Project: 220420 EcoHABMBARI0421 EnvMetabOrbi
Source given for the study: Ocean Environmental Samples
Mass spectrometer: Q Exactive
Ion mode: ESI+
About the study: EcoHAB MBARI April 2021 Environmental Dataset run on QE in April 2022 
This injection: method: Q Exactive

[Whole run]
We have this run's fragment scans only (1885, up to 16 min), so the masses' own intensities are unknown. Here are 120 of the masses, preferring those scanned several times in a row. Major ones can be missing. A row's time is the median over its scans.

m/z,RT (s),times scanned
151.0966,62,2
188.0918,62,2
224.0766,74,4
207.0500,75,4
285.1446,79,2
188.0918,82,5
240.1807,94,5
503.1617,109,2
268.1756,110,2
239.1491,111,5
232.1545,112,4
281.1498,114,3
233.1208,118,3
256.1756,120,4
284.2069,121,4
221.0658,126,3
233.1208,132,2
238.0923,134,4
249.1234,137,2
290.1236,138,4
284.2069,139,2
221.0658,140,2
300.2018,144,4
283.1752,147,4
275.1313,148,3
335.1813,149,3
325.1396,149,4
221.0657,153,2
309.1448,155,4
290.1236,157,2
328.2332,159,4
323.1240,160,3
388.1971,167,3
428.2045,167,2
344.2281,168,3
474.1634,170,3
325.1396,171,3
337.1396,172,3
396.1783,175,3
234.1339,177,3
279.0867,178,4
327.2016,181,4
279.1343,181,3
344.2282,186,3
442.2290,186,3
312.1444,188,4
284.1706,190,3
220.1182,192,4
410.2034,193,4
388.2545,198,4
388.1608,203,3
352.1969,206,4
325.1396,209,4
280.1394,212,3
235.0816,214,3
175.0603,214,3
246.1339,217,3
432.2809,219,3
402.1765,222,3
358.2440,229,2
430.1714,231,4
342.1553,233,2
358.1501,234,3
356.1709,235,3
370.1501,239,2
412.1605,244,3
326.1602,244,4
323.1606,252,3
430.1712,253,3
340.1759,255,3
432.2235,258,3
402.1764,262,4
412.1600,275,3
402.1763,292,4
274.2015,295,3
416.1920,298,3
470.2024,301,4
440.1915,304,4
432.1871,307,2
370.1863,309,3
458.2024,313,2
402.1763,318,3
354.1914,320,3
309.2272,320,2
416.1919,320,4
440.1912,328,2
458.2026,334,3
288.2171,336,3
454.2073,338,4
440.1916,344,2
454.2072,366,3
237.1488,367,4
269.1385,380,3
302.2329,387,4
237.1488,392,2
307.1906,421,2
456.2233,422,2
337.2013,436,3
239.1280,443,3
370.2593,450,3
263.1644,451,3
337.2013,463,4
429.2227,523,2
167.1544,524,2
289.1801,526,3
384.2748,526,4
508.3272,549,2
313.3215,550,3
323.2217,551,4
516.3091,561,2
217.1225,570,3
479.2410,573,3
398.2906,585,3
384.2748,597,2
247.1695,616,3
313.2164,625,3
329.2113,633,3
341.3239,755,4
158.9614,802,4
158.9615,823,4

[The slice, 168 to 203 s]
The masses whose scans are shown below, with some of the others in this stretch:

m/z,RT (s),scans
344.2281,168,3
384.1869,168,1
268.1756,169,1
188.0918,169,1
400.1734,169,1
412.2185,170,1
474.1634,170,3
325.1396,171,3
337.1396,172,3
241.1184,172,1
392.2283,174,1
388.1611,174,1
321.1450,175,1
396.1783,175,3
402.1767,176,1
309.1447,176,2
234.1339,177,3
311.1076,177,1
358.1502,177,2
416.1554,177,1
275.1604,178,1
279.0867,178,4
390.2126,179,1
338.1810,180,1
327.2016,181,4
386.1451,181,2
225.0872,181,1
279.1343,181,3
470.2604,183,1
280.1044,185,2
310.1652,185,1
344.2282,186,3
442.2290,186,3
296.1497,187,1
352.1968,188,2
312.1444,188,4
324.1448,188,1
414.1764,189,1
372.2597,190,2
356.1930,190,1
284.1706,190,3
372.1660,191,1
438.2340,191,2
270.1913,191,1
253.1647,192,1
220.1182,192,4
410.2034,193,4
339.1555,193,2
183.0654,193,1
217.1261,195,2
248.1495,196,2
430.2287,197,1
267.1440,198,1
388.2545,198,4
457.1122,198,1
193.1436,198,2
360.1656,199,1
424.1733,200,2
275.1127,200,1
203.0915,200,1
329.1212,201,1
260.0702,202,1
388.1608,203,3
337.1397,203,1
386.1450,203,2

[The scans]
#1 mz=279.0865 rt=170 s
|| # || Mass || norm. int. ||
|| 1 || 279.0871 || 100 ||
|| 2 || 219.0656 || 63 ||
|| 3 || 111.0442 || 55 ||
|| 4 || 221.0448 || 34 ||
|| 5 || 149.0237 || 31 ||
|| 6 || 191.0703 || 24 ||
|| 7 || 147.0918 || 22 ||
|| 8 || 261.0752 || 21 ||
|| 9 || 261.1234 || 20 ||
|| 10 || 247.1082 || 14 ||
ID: Ion formula C14H15O6+; adduct and structure open.
Fragment ions:
  111.0442 C6H7O2+ loss of C8H8O4
  149.0237 C8H5O3+ loss of C6H10O3
  191.0703 C11H11O3+ loss of C3H4O3
  219.0656 C12H11O4+ loss of C2H4O2
  221.0448 C11H9O5+ loss of C3H6O
  261.0752 C14H13O5+ loss of H2O
  279.0871 C14H15O6+ (precursor)

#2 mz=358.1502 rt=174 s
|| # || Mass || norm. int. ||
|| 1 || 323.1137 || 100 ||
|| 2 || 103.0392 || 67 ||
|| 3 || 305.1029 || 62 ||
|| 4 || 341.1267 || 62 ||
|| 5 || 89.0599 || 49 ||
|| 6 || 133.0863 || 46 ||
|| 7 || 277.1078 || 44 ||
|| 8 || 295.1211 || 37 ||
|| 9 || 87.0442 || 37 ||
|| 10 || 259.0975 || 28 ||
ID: Likely formula C16H20O8 ([M+NH4]+, ion C16H24NO8+).
Fragment ions:
  87.0442 C4H7O2+
  89.0599 C4H9O2+
  103.0392 C4H7O3+
  133.0863 C6H13O3+
  259.0975 C15H15O4+
  277.1078 C15H17O5+
  305.1029 C16H17O6+ loss of 2 H2O + NH3
  323.1137 C16H19O7+ loss of H2O + NH3

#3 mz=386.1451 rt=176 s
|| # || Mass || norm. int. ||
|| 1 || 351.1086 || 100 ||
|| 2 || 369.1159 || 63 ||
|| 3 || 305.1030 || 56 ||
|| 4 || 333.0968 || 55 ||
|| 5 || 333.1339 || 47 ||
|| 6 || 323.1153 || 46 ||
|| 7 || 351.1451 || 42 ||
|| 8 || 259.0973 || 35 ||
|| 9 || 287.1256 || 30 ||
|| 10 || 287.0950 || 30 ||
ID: Likely formula C17H20O9 ([M+NH4]+, ion C17H24NO9+).
Fragment ions:
  259.0973 C15H15O4+
  305.1030 C16H17O6+
  333.0968 C17H17O7+ loss of 2 H2O + NH3
  351.1086 C17H19O8+ loss of H2O + NH3

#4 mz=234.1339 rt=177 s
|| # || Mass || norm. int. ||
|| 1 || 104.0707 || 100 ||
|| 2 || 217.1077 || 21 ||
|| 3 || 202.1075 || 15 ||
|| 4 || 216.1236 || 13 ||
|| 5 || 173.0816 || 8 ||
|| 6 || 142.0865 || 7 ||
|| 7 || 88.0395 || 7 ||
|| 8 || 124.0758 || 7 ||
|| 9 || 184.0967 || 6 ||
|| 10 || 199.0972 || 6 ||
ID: Likely formula C10H19NO5 ([M+H]+, ion C10H20NO5+). Likely class: Carboxylic acids and derivatives.
Structure candidates for C10H19NO5 [M+H]+, most likely first:
  0.43 Methyl pantothenate, COC(=O)CCNC(=O)C(O)C(C)(C)CO
  0.57 none of these
Fragment ions:
  88.0395 C3H6NO2+ loss of C7H14O3
  104.0707 C4H10NO2+ loss of C6H10O3
  124.0758 C7H10NO+
  142.0865 C7H12NO2+ loss of C3H8O3
  173.0816 C8H13O4+ loss of C2H7NO
  184.0967 C9H14NO3+
  199.0972 C10H15O4+ loss of H2O + NH3
  202.1075 C9H16NO4+ loss of CH4O
  216.1236 C10H18NO4+ loss of H2O
  217.1077 C10H17O5+ loss of NH3

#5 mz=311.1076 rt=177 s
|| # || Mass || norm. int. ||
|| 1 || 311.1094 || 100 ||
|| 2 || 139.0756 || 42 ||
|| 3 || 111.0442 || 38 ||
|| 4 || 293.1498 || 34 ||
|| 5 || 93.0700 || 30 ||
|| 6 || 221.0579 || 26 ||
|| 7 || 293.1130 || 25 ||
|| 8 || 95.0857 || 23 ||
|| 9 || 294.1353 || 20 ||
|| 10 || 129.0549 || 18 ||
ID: Small ions: 139.0756 C8H11O2+, 129.0549 C6H9O3+, 111.0442 C6H7O2+, 95.0857 C7H11+, 93.0700 C7H9+. Formula: undetermined. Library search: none.

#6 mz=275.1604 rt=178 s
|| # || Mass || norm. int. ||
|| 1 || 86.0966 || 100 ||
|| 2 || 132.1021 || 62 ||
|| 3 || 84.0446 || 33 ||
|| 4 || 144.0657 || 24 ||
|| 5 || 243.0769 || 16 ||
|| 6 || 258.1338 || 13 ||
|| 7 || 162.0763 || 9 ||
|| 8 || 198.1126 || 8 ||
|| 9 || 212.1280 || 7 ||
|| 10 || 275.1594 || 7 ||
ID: Level 3: related to the [M+H]+ ion of gamma-Glutamylleucine, CC(C)CC(NC(=O)CCC(N)C(=O)O)C(=O)O, with +CH2 (+14.0157 Da). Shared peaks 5, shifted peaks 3. That gives C12H22N2O5 ([M+H]+). Suggests one more CH2 (methylated form or homolog). The link is tentative.
Fragment ions:
  84.0446 C4H6NO+ loss of C8H17NO4
  86.0966 C5H12N+ loss of C7H11NO5
  132.1021 C6H14NO2+ loss of C6H9NO3
  144.0657 C6H10NO3+ loss of C6H13NO2
  198.1126 C10H16NO3+ loss of C2H7NO2
  212.1280 C11H18NO3+ loss of CH5NO2
  258.1338 C12H20NO5+ loss of NH3
  275.1594 C12H23N2O5+ (precursor)

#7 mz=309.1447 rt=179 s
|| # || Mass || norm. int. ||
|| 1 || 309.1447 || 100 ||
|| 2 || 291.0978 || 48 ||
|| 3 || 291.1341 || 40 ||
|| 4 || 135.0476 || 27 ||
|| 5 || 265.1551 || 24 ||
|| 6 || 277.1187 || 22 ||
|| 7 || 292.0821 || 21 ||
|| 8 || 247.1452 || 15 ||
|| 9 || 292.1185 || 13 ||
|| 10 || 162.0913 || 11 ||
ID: Ion formula C15H21N2O5+; adduct and structure open. This scan alone may not settle the call.
Fragment ions:
  162.0913 C10H12NO+ loss of C5H9NO4
  247.1452 C14H19N2O2+ loss of CH2O3
  265.1551 C14H21N2O3+ loss of CO2
  277.1187 C14H17N2O4+ loss of CH4O
  291.1341 C15H19N2O4+ loss of H2O
  292.1185 C15H18NO5+ loss of NH3
  309.1447 C15H21N2O5+ (precursor)

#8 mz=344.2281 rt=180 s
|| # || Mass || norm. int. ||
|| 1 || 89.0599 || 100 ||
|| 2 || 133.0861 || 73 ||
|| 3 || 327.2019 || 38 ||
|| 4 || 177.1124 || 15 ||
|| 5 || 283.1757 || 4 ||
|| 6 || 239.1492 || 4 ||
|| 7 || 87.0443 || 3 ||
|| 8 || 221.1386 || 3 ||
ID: Best structure, with high confidence: heptaethylene glycol, OCCOCCOCCOCCOCCOCCOCCO (C14H30O8, [M+NH4]+). Likely class: Organooxygen compounds.
Structure candidates for C14H30O8 [M+NH4]+, most likely first:
  0.96 heptaethylene glycol, OCCOCCOCCOCCOCCOCCOCCO
  0.04 none of these
Fragment ions:
  89.0599 C4H9O2+ from *CCOCCO
  133.0861 C6H13O3+ from *CCOCCOCCO
  177.1124 C8H17O4+ from *CCOCCOCCOCCO
  327.2019 C14H31O8+ loss of NH3

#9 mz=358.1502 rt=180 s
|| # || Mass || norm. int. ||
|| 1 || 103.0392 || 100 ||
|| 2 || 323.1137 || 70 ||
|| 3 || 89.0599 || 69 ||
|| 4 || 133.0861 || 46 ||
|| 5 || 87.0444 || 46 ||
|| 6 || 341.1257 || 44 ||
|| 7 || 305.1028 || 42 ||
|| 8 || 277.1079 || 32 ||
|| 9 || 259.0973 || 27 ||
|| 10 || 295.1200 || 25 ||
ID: Likely formula C16H20O8 ([M+NH4]+, ion C16H24NO8+).
Fragment ions:
  87.0444 C4H7O2+
  89.0599 C4H9O2+
  103.0392 C4H7O3+
  133.0861 C6H13O3+
  259.0973 C15H15O4+
  277.1079 C15H17O5+
  305.1028 C16H17O6+ loss of 2 H2O + NH3
  323.1137 C16H19O7+ loss of H2O + NH3

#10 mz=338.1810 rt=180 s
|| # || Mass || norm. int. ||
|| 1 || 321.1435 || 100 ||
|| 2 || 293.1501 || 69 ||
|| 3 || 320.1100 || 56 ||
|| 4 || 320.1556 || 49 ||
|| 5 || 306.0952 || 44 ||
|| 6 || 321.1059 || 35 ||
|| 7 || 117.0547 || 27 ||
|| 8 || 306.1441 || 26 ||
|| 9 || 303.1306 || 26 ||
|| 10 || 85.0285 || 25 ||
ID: Small ions: 117.0547 C5H9O3+, 85.0285 C4H5O2+. Formula: undetermined. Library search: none.

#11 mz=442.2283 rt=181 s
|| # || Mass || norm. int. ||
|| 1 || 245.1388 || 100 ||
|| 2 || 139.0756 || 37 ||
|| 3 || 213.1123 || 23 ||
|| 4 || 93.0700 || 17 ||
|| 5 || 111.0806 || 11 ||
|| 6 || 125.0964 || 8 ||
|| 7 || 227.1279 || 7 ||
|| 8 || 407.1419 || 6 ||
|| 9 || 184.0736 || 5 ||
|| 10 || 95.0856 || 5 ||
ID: Likely formula C18H32O11 ([M+NH4]+, ion C18H36NO11+).
Fragment ions:
  93.0700 C7H9+
  95.0856 C7H11+
  111.0806 C7H11O+
  125.0964 C8H13O+
  139.0756 C8H11O2+
  213.1123 C11H17O4+
  227.1279 C12H19O4+
  245.1388 C12H21O5+ loss of C6H15NO6

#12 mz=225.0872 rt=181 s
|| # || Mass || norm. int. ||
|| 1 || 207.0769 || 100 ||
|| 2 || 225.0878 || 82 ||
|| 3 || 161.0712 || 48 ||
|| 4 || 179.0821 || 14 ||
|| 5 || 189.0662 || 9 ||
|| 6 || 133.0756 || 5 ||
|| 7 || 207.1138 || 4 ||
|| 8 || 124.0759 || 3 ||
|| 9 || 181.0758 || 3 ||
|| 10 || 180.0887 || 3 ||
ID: Likely formula C10H12N2O4 ([M+H]+, ion C10H13N2O4+).
Structure candidates for C10H12N2O4 [M+H]+, most likely first:
  0.23 3-[5-(2-carboxyethyl)pyrazin-2-yl]propanoic acid, O=C(O)CCc1cnc(CCC(=O)O)cn1
  0.77 none of these
Fragment ions:
  133.0756 C8H9N2+ loss of C2H4O4
  161.0712 C9H9N2O+ loss of CH2O2 + H2O
  179.0821 C9H11N2O2+ loss of CH2O2
  189.0662 C10H9N2O2+ loss of 2 H2O
  207.0769 C10H11N2O3+ loss of H2O
  225.0878 C10H13N2O4+ (precursor)

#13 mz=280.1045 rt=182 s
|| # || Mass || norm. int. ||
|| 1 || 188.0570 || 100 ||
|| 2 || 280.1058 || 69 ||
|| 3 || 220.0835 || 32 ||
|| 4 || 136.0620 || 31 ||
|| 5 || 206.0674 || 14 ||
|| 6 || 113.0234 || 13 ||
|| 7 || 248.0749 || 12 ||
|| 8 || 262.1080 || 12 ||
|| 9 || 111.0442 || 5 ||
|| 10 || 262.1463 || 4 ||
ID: Likely formula C11H13N5O4 ([M+H]+, ion C11H14N5O4+). Likely class: Carboxylic acids and derivatives.
Structure candidates for C11H13N5O4 [M+H]+, most likely first:
  0.17 COC(=O)CC(Nc1ncnc2nc[nH]c12)C(=O)OC (in silico)
  0.83 none of these
Fragment ions:
  111.0442 C6H7O2+ loss of C5H7N5O2
  113.0234 C5H5O3+ loss of C6H9N5O
  136.0620 C5H6N5+ loss of C6H8O4
  188.0570 C8H6N5O+ loss of C3H8O3
  206.0674 C8H8N5O2+ loss of C3H6O2
  220.0835 C9H10N5O2+ loss of C2H4O2
  280.1058 C11H14N5O4+ (precursor)

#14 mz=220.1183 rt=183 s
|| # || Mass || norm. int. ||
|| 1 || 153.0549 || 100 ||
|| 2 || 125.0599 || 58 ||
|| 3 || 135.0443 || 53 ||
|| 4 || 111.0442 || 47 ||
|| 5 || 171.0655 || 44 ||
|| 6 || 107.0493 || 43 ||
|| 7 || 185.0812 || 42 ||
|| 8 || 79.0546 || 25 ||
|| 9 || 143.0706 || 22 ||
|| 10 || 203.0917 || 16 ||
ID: Likely formula C9H14O5 ([M+NH4]+, ion C9H18NO5+).
Fragment ions:
  79.0546 C6H7+
  107.0493 C7H7O+
  111.0442 C6H7O2+
  125.0599 C7H9O2+
  135.0443 C8H7O2+
  143.0706 C7H11O3+ loss of C2H7NO2
  153.0549 C8H9O3+
  171.0655 C8H11O4+
  185.0812 C9H13O4+ loss of H2O + NH3
  203.0917 C9H15O5+ loss of NH3

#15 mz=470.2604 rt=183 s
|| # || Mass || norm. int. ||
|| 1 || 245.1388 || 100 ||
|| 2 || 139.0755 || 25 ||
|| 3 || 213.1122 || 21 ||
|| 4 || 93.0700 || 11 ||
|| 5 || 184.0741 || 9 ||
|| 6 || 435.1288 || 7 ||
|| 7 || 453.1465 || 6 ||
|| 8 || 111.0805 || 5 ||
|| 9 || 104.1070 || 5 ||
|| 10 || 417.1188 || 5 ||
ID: Small ions: 139.0755 C8H11O2+, 111.0805 C7H11O+, 104.1070 C5H14NO+, 93.0700 C7H9+. Candidate ion formulas, none certain: C20H40NO11+, score 0.36. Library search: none.

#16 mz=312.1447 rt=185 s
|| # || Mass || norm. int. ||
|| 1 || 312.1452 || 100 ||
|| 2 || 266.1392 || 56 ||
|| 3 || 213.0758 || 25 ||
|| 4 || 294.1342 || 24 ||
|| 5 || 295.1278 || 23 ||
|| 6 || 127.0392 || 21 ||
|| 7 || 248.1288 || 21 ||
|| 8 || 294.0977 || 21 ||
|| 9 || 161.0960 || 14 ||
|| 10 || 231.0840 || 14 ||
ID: Likely formula C15H21NO6 ([M+H]+, ion C15H22NO6+).
Fragment ions:
  127.0392 C6H7O3+ loss of C9H15NO3
  161.0960 C11H13O+ loss of C4H9NO5
  213.0758 C10H13O5+ loss of C5H9NO
  248.1288 C14H18NO3+ loss of CH2O2 + H2O
  266.1392 C14H20NO4+ loss of CH2O2
  294.1342 C15H20NO5+ loss of H2O
  312.1452 C15H22NO6+ (precursor)

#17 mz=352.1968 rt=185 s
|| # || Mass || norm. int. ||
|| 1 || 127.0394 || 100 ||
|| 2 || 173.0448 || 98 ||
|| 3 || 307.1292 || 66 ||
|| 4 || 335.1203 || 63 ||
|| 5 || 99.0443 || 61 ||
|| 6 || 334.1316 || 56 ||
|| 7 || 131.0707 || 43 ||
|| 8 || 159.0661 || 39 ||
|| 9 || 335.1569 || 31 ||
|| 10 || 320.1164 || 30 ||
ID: Likely formula C15H26O8 ([M+NH4]+, ion C15H30NO8+).
Fragment ions:
  99.0443 C5H7O2+
  127.0394 C6H7O3+
  131.0707 C6H11O3+
  159.0661 C7H11O4+ loss of C8H19NO4
  173.0448 C7H9O5+

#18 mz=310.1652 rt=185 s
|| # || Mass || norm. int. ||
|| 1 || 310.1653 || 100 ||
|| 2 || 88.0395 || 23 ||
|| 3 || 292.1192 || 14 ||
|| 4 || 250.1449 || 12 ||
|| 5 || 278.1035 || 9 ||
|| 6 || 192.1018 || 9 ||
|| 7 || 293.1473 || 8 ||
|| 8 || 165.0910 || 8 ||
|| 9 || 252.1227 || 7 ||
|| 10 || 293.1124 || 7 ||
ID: Ion formula C16H24NO5+; adduct and structure open.
Fragment ions:
  88.0395 C3H6NO2+
  165.0910 C10H13O2+ loss of C6H11NO3
  192.1018 C11H14NO2+ loss of C5H10O3
  250.1449 C14H20NO3+ loss of C2H4O2
  252.1227 C13H18NO4+ loss of C3H6O
  310.1653 C16H24NO5+ (precursor)

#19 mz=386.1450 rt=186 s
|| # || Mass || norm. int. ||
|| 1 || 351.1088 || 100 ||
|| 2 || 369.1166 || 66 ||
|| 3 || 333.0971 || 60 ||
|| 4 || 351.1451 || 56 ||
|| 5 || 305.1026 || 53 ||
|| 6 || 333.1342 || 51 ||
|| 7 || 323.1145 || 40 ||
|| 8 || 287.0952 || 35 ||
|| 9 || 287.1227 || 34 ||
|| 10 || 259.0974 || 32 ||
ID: Likely formula C17H20O9 ([M+NH4]+, ion C17H24NO9+).
Fragment ions:
  259.0974 C15H15O4+
  305.1026 C16H17O6+
  333.0971 C17H17O7+ loss of 2 H2O + NH3
  351.1088 C17H19O8+ loss of H2O + NH3

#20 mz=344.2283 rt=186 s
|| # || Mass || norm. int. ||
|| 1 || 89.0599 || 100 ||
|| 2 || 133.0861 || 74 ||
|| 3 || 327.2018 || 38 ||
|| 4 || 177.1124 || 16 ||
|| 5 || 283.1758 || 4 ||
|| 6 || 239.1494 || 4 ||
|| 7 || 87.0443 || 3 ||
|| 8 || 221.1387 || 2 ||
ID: Best structure, with high confidence: heptaethylene glycol, OCCOCCOCCOCCOCCOCCOCCO (C14H30O8, [M+NH4]+). Likely class: Organooxygen compounds.
Structure candidates for C14H30O8 [M+NH4]+, most likely first:
  0.96 heptaethylene glycol, OCCOCCOCCOCCOCCOCCOCCO
  0.04 none of these
Fragment ions:
  89.0599 C4H9O2+ from *CCOCCO
  133.0861 C6H13O3+ from *CCOCCOCCO
  177.1124 C8H17O4+ from *CCOCCOCCOCCO
  283.1758 C12H27O7+ from *OCCOCCOCCOCCOCCOCCO
  327.2018 C14H31O8+ loss of NH3

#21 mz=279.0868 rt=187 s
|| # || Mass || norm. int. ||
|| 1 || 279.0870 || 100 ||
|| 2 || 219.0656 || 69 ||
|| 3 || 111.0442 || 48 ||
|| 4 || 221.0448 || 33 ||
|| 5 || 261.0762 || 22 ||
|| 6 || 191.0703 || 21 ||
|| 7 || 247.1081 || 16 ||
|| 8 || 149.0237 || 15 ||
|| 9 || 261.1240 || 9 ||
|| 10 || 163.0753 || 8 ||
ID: Ion formula C14H15O6+; adduct and structure open.
Fragment ions:
  111.0442 C6H7O2+ loss of C8H8O4
  149.0237 C8H5O3+ loss of C6H10O3
  163.0753 C10H11O2+ loss of C4H4O4
  191.0703 C11H11O3+ loss of C3H4O3
  219.0656 C12H11O4+ loss of C2H4O2
  221.0448 C11H9O5+ loss of C3H6O
  261.0762 C14H13O5+ loss of H2O
  279.0870 C14H15O6+ (precursor)

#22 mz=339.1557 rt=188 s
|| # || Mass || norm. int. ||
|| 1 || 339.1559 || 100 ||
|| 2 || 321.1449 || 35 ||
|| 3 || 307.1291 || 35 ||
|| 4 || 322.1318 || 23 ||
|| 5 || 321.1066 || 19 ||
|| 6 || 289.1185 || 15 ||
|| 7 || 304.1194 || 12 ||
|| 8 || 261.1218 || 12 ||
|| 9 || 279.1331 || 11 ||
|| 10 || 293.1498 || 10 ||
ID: Ion formula C16H23N2O6+; adduct and structure open.
Fragment ions:
  289.1185 C15H17N2O4+
  293.1498 C15H21N2O4+ loss of CH2O2
  307.1291 C15H19N2O5+ loss of CH4O
  321.1449 C16H21N2O5+ loss of H2O
  339.1559 C16H23N2O6+ (precursor)

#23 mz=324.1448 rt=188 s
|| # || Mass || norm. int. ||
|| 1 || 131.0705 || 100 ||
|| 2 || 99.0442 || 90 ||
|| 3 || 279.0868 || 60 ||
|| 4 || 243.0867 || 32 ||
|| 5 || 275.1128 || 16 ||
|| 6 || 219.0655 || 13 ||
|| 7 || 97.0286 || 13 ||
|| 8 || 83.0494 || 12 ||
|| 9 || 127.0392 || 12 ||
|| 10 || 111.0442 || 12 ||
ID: Ion formula probably C16H22NO6+. This scan alone may not settle the call.
Fragment ions:
  83.0494 C5H7O+
  97.0286 C5H5O2+
  99.0442 C5H7O2+
  111.0442 C6H7O2+
  127.0392 C6H7O3+ loss of C10H15NO3
  131.0705 C6H11O3+ loss of C10H11NO3
  219.0655 C12H11O4+ loss of C4H11NO2
  243.0867 C11H15O6+ loss of C5H7N
  279.0868 C14H15O6+ loss of C2H7N

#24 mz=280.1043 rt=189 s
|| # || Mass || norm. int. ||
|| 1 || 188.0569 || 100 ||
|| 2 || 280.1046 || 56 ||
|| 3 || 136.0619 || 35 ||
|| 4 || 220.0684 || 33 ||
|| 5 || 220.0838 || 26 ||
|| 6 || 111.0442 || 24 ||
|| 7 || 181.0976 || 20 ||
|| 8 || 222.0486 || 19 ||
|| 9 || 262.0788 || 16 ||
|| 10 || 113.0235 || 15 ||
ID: Likely formula C11H13N5O4 ([M+H]+, ion C11H14N5O4+). Likely class: Carboxylic acids and derivatives.
Structure candidates for C11H13N5O4 [M+H]+, most likely first:
  0.17 COC(=O)CC(Nc1ncnc2nc[nH]c12)C(=O)OC (in silico)
  0.83 none of these
Fragment ions:
  111.0442 C6H7O2+ loss of C5H7N5O2
  113.0235 C5H5O3+ loss of C6H9N5O
  136.0619 C5H6N5+ loss of C6H8O4
  181.0976 C9H13N2O2+ loss of C2HN3O2
  188.0569 C8H6N5O+ loss of C3H8O3
  220.0838 C9H10N5O2+ loss of C2H4O2
  280.1046 C11H14N5O4+ (precursor)

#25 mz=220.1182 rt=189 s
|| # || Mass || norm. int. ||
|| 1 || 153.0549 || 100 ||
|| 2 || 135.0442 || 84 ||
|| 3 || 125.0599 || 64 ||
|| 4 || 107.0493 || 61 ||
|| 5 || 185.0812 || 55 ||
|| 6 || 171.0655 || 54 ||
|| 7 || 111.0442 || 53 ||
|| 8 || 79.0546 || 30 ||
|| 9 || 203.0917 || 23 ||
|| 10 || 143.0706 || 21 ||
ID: Likely formula C9H14O5 ([M+NH4]+, ion C9H18NO5+).
Fragment ions:
  79.0546 C6H7+
  107.0493 C7H7O+
  111.0442 C6H7O2+
  125.0599 C7H9O2+
  135.0442 C8H7O2+
  143.0706 C7H11O3+ loss of C2H7NO2
  153.0549 C8H9O3+
  171.0655 C8H11O4+
  185.0812 C9H13O4+ loss of H2O + NH3
  203.0917 C9H15O5+ loss of NH3

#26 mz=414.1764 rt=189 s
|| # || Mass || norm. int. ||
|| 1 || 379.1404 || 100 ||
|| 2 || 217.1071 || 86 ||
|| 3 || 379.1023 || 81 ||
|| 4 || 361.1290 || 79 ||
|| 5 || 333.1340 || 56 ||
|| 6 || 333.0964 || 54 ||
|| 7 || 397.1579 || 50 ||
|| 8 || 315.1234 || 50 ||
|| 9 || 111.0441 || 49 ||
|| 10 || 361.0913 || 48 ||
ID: Likely formula C19H24O9 ([M+NH4]+, ion C19H28NO9+).
Fragment ions:
  111.0441 C6H7O2+
  217.1071 C10H17O5+ loss of C9H11NO4
  315.1234 C18H19O5+
  333.0964 C17H17O7+
  333.1340 C18H21O6+
  361.1290 C19H21O7+ loss of 2 H2O + NH3

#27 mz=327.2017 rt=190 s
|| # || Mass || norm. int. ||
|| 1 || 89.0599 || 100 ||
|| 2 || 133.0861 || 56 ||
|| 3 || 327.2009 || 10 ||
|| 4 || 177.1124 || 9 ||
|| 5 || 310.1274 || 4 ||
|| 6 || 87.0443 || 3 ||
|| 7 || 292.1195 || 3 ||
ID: Ion formula C14H31O8+; adduct and structure open.
Fragment ions:
  89.0599 C4H9O2+
  133.0861 C6H13O3+ loss of C8H18O5
  177.1124 C8H17O4+ loss of C6H14O4
  327.2009 C14H31O8+ (precursor)

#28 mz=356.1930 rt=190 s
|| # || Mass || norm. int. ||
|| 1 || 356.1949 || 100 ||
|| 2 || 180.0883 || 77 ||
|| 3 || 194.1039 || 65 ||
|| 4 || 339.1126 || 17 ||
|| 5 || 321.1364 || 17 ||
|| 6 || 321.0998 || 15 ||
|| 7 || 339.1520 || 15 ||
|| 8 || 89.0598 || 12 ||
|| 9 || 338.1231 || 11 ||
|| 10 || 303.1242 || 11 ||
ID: Small ions: 89.0598 C4H9O2+. Formula: undetermined. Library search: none.

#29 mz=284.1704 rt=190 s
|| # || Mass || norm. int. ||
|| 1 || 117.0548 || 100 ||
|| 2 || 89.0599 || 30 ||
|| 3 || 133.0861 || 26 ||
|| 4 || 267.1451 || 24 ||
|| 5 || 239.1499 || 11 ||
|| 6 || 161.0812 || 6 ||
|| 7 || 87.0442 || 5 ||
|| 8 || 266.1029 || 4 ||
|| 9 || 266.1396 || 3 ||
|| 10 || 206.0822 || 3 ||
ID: Likely formula C11H22O7 ([M+NH4]+, ion C11H26NO7+). Likely class: Carboxylic acids and derivatives.
Fragment ions:
  87.0442 C4H7O2+
  89.0599 C4H9O2+ loss of C7H17NO5
  117.0548 C5H9O3+
  133.0861 C6H13O3+ loss of C5H13NO4
  239.1499 C10H23O6+ loss of CH3NO

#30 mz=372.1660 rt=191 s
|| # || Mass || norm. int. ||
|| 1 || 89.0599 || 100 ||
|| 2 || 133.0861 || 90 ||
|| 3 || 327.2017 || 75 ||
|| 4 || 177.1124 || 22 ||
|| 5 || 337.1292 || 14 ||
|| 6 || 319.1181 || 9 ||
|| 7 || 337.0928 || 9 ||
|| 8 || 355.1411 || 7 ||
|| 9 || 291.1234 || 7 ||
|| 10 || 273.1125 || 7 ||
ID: Likely formula C17H22O8 ([M+NH4]+, ion C17H26NO8+).
Fragment ions:
  89.0599 C4H9O2+
  133.0861 C6H13O3+
  177.1124 C8H17O4+ loss of C9H9NO4
  273.1125 C16H17O4+
  291.1234 C16H19O5+
  319.1181 C17H19O6+ loss of 2 H2O + NH3
  337.1292 C17H21O7+ loss of H2O + NH3

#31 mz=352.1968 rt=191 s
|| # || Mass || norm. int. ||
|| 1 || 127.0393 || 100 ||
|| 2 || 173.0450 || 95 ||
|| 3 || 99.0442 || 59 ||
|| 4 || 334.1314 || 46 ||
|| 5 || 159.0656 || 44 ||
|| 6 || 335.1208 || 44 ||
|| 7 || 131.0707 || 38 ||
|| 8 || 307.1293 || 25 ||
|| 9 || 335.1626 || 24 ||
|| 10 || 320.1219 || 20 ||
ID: Likely formula C15H26O8 ([M+NH4]+, ion C15H30NO8+).
Fragment ions:
  99.0442 C5H7O2+
  127.0393 C6H7O3+
  131.0707 C6H11O3+
  159.0656 C7H11O4+ loss of C8H19NO4
  173.0450 C7H9O5+

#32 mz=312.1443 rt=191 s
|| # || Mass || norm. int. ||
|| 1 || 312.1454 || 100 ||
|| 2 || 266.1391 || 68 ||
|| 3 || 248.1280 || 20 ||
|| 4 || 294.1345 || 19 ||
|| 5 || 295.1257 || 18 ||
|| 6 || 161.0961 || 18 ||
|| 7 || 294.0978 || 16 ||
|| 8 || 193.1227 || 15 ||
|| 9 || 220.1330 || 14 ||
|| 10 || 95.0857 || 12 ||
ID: Likely formula C15H21NO6 ([M+H]+, ion C15H22NO6+).
Structure candidates for C15H21NO6 [M+H]+, most likely first:
  0.11 Domoic acid, CC(=CC=CC(C)C(=O)O)C1CNC(C(=O)O)C1CC(=O)O
  0.89 none of these
Fragment ions:
  95.0857 C7H11+
  161.0961 C11H13O+ loss of C4H9NO5
  193.1227 C12H17O2+ loss of C3H5NO4
  220.1330 C13H18NO2+ loss of C2H4O4
  248.1280 C14H18NO3+ loss of CH2O2 + H2O
  266.1391 C14H20NO4+ loss of CH2O2
  294.1345 C15H20NO5+ loss of H2O
  312.1454 C15H22NO6+ (precursor)

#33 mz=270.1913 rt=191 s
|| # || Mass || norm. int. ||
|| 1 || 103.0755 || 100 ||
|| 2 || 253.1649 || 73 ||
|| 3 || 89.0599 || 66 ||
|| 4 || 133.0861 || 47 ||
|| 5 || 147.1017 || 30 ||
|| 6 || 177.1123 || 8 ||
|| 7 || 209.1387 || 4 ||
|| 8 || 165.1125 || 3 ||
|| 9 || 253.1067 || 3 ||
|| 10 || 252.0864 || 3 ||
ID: Best structure, with high confidence: 2,5,8,11,14-Pentaoxahexadecan-16-ol, COCCOCCOCCOCCOCCO (C11H24O6, [M+NH4]+). Likely class: Organooxygen compounds.
Structure candidates for C11H24O6 [M+NH4]+, most likely first:
  0.95 2,5,8,11,14-Pentaoxahexadecan-16-ol, COCCOCCOCCOCCOCCO
  0.05 none of these
Fragment ions:
  89.0599 C4H9O2+
  103.0755 C5H11O2+ from *CCOCCOC
  133.0861 C6H13O3+
  147.1017 C7H15O3+ from *CCOCCOCCOC
  177.1123 C8H17O4+
  253.1649 C11H25O6+ loss of NH3

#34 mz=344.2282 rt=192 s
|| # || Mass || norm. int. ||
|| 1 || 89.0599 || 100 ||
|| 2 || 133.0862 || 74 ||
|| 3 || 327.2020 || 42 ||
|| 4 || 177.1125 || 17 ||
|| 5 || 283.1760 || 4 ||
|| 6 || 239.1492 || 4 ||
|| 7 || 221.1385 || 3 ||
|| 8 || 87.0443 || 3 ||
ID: Best structure, with high confidence: heptaethylene glycol, OCCOCCOCCOCCOCCOCCOCCO (C14H30O8, [M+NH4]+). Likely class: Organooxygen compounds.
Structure candidates for C14H30O8 [M+NH4]+, most likely first:
  0.96 heptaethylene glycol, OCCOCCOCCOCCOCCOCCOCCO
  0.04 none of these
Fragment ions:
  89.0599 C4H9O2+ from *CCOCCO
  133.0862 C6H13O3+ from *CCOCCOCCO
  177.1125 C8H17O4+ from *CCOCCOCCOCCO
  327.2020 C14H31O8+ loss of NH3

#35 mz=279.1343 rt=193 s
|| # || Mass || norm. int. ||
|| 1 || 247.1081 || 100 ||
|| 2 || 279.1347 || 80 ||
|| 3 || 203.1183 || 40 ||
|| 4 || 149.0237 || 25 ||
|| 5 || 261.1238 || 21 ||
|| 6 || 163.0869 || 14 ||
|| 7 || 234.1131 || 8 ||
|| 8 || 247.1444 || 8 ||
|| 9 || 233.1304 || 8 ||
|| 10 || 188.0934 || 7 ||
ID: Likely formula C14H18N2O4 ([M+H]+, ion C14H19N2O4+).
Fragment ions:
  149.0237 C8H5O3+ loss of C6H14N2O
  163.0869 C9H11N2O+ loss of C5H8O3
  203.1183 C12H15N2O+ loss of C2H4O3
  234.1131 C13H16NO3+ loss of CH3NO
  247.1081 C13H15N2O3+ loss of CH4O
  261.1238 C14H17N2O3+ loss of H2O
  279.1347 C14H19N2O4+ (precursor)

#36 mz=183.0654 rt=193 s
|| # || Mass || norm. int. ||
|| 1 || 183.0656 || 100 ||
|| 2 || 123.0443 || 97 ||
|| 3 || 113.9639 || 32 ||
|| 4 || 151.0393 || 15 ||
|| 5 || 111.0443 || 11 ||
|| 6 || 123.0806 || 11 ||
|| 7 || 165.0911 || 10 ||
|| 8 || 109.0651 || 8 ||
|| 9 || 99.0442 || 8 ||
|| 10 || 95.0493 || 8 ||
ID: Ion formula C9H11O4+; adduct and structure open.
Fragment ions:
  95.0493 C6H7O+ loss of C3H4O3
  99.0442 C5H7O2+ loss of C4H4O2
  109.0651 C7H9O+ loss of C2H2O3
  111.0443 C6H7O2+ loss of C3H4O2
  123.0443 C7H7O2+ loss of C2H4O2
  151.0393 C8H7O3+ loss of CH4O
  183.0656 C9H11O4+ (precursor)

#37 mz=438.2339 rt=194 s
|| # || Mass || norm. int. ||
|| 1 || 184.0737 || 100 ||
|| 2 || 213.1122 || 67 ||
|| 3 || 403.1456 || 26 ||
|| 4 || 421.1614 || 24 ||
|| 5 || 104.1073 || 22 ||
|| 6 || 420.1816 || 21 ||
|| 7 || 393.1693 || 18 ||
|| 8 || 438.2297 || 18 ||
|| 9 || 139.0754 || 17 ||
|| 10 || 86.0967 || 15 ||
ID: Small ions: 104.1073 C5H14NO+, 86.0967 C5H12N+. Formula: undetermined. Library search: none.

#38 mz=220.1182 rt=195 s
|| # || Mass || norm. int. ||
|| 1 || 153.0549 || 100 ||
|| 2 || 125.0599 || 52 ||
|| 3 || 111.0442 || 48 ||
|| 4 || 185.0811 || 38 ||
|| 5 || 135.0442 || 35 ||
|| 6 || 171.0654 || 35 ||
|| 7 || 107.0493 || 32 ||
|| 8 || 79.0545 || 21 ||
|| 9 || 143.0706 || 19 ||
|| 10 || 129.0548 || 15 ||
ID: Likely formula C9H14O5 ([M+NH4]+, ion C9H18NO5+).
Fragment ions:
  79.0545 C6H7+
  107.0493 C7H7O+
  111.0442 C6H7O2+
  125.0599 C7H9O2+
  129.0548 C6H9O3+ loss of C3H9NO2
  135.0442 C8H7O2+
  143.0706 C7H11O3+ loss of C2H7NO2
  153.0549 C8H9O3+
  171.0654 C8H11O4+
  185.0811 C9H13O4+ loss of H2O + NH3

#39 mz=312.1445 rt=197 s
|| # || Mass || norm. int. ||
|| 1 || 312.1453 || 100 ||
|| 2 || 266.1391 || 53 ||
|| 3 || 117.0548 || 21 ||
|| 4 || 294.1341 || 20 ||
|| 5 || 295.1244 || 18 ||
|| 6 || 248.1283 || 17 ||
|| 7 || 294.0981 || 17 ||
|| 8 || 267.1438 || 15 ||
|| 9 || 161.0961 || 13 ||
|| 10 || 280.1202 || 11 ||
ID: Likely formula C15H21NO6 ([M+H]+, ion C15H22NO6+).
Fragment ions:
  117.0548 C5H9O3+ loss of C10H13NO3
  161.0961 C11H13O+ loss of C4H9NO5
  248.1283 C14H18NO3+ loss of CH2O2 + H2O
  266.1391 C14H20NO4+ loss of CH2O2
  294.1341 C15H20NO5+ loss of H2O
  312.1453 C15H22NO6+ (precursor)

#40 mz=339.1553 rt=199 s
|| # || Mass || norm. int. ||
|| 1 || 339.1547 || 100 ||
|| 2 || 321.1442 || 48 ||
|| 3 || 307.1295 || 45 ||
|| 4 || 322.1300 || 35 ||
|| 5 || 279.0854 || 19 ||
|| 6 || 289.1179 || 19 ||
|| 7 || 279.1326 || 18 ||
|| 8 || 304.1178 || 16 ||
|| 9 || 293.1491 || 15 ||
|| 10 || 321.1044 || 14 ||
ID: Ion formula C16H23N2O6+; adduct and structure open.
Fragment ions:
  289.1179 C15H17N2O4+
  293.1491 C15H21N2O4+ loss of CH2O2
  304.1178 C16H18NO5+ loss of H2O + NH3
  307.1295 C15H19N2O5+ loss of CH4O
  321.1442 C16H21N2O5+ loss of H2O
  339.1547 C16H23N2O6+ (precursor)

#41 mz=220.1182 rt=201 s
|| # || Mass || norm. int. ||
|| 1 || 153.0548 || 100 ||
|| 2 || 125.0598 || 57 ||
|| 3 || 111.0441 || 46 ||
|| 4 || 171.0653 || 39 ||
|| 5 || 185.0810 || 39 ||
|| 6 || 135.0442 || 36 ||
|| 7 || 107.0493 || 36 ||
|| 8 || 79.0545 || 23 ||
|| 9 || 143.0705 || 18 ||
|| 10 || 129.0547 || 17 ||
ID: Likely formula C9H14O5 ([M+NH4]+, ion C9H18NO5+).
Fragment ions:
  79.0545 C6H7+
  107.0493 C7H7O+
  111.0441 C6H7O2+
  125.0598 C7H9O2+
  129.0547 C6H9O3+ loss of C3H9NO2
  135.0442 C8H7O2+
  143.0705 C7H11O3+ loss of C2H7NO2
  153.0548 C8H9O3+
  171.0653 C8H11O4+
  185.0810 C9H13O4+ loss of H2O + NH3

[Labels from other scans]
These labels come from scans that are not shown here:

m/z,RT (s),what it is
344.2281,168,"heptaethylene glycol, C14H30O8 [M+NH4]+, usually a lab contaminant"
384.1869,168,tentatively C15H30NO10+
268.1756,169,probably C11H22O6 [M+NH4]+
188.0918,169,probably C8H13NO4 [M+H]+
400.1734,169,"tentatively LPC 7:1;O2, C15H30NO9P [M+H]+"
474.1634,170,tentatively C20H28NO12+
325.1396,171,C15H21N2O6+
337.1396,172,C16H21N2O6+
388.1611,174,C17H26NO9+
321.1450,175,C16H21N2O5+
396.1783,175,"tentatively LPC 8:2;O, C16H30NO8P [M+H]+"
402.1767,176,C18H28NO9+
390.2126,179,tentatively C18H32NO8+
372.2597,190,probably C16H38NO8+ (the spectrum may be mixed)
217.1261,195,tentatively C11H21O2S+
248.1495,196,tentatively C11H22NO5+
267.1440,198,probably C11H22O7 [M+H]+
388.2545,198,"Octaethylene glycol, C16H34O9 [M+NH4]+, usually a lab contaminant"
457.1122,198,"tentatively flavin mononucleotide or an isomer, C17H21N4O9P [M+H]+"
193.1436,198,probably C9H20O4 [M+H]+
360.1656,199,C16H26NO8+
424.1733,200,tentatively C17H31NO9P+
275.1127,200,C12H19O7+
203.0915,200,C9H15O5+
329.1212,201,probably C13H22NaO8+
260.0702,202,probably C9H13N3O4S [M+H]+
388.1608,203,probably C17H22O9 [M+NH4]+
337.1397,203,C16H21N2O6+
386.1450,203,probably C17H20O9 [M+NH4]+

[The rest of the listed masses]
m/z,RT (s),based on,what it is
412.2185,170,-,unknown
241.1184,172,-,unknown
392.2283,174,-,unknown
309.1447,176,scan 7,probably C15H21N2O5+
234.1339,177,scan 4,probably C10H19NO5 [M+H]+
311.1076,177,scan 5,unknown
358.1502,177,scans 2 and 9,probably C16H20O8 [M+NH4]+
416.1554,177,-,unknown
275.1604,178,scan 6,probably C12H22N2O5 [M+H]+
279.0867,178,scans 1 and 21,C14H15O6+
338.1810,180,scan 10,unknown
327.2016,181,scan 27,C14H31O8+
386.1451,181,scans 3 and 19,probably C17H20O9 [M+NH4]+
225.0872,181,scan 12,probably C10H12N2O4 [M+H]+
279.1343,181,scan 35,probably C14H18N2O4 [M+H]+
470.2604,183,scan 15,unknown
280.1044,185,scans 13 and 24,probably C11H13N5O4 [M+H]+
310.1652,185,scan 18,C16H24NO5+
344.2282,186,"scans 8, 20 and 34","heptaethylene glycol, C14H30O8 [M+NH4]+, usually a lab contaminant"
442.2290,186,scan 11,probably C18H32O11 [M+NH4]+
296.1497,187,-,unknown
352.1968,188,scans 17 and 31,probably C15H26O8 [M+NH4]+
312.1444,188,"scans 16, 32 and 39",probably C15H21NO6 [M+H]+
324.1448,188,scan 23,tentatively C16H22NO6+
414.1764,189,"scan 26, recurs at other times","probably C19H24O9 [M+NH4]+ (perhaps background, or a peak's tail)"
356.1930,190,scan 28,unknown
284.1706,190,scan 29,"probably C11H22O7 [M+NH4]+, in a PEG-type series, so probably a contaminant"
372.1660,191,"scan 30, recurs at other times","probably C17H22O8 [M+NH4]+ (perhaps background, or a peak's tail)"
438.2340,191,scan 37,unknown
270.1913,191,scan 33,"2,5,8,11,14-Pentaoxahexadecan-16-ol, C11H24O6 [M+NH4]+, usually a lab contaminant"
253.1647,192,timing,"probably [M+H]+ of the molecule that gives 270.1913 (2,5,8,11,14-Pentaoxahexadecan-16-ol), usually a lab contaminant"
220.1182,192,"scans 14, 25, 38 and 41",probably C9H14O5 [M+NH4]+
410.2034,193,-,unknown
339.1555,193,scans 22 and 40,C16H23N2O6+
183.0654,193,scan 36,C9H11O4+
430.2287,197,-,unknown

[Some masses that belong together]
- At 191 s, 2 masses probably come from one molecule, 2,5,8,11,14-Pentaoxahexadecan-16-ol (C11H24O6), usually a lab contaminant: 270.1913 [M+NH4]+ and 253.1647 [M+H]+.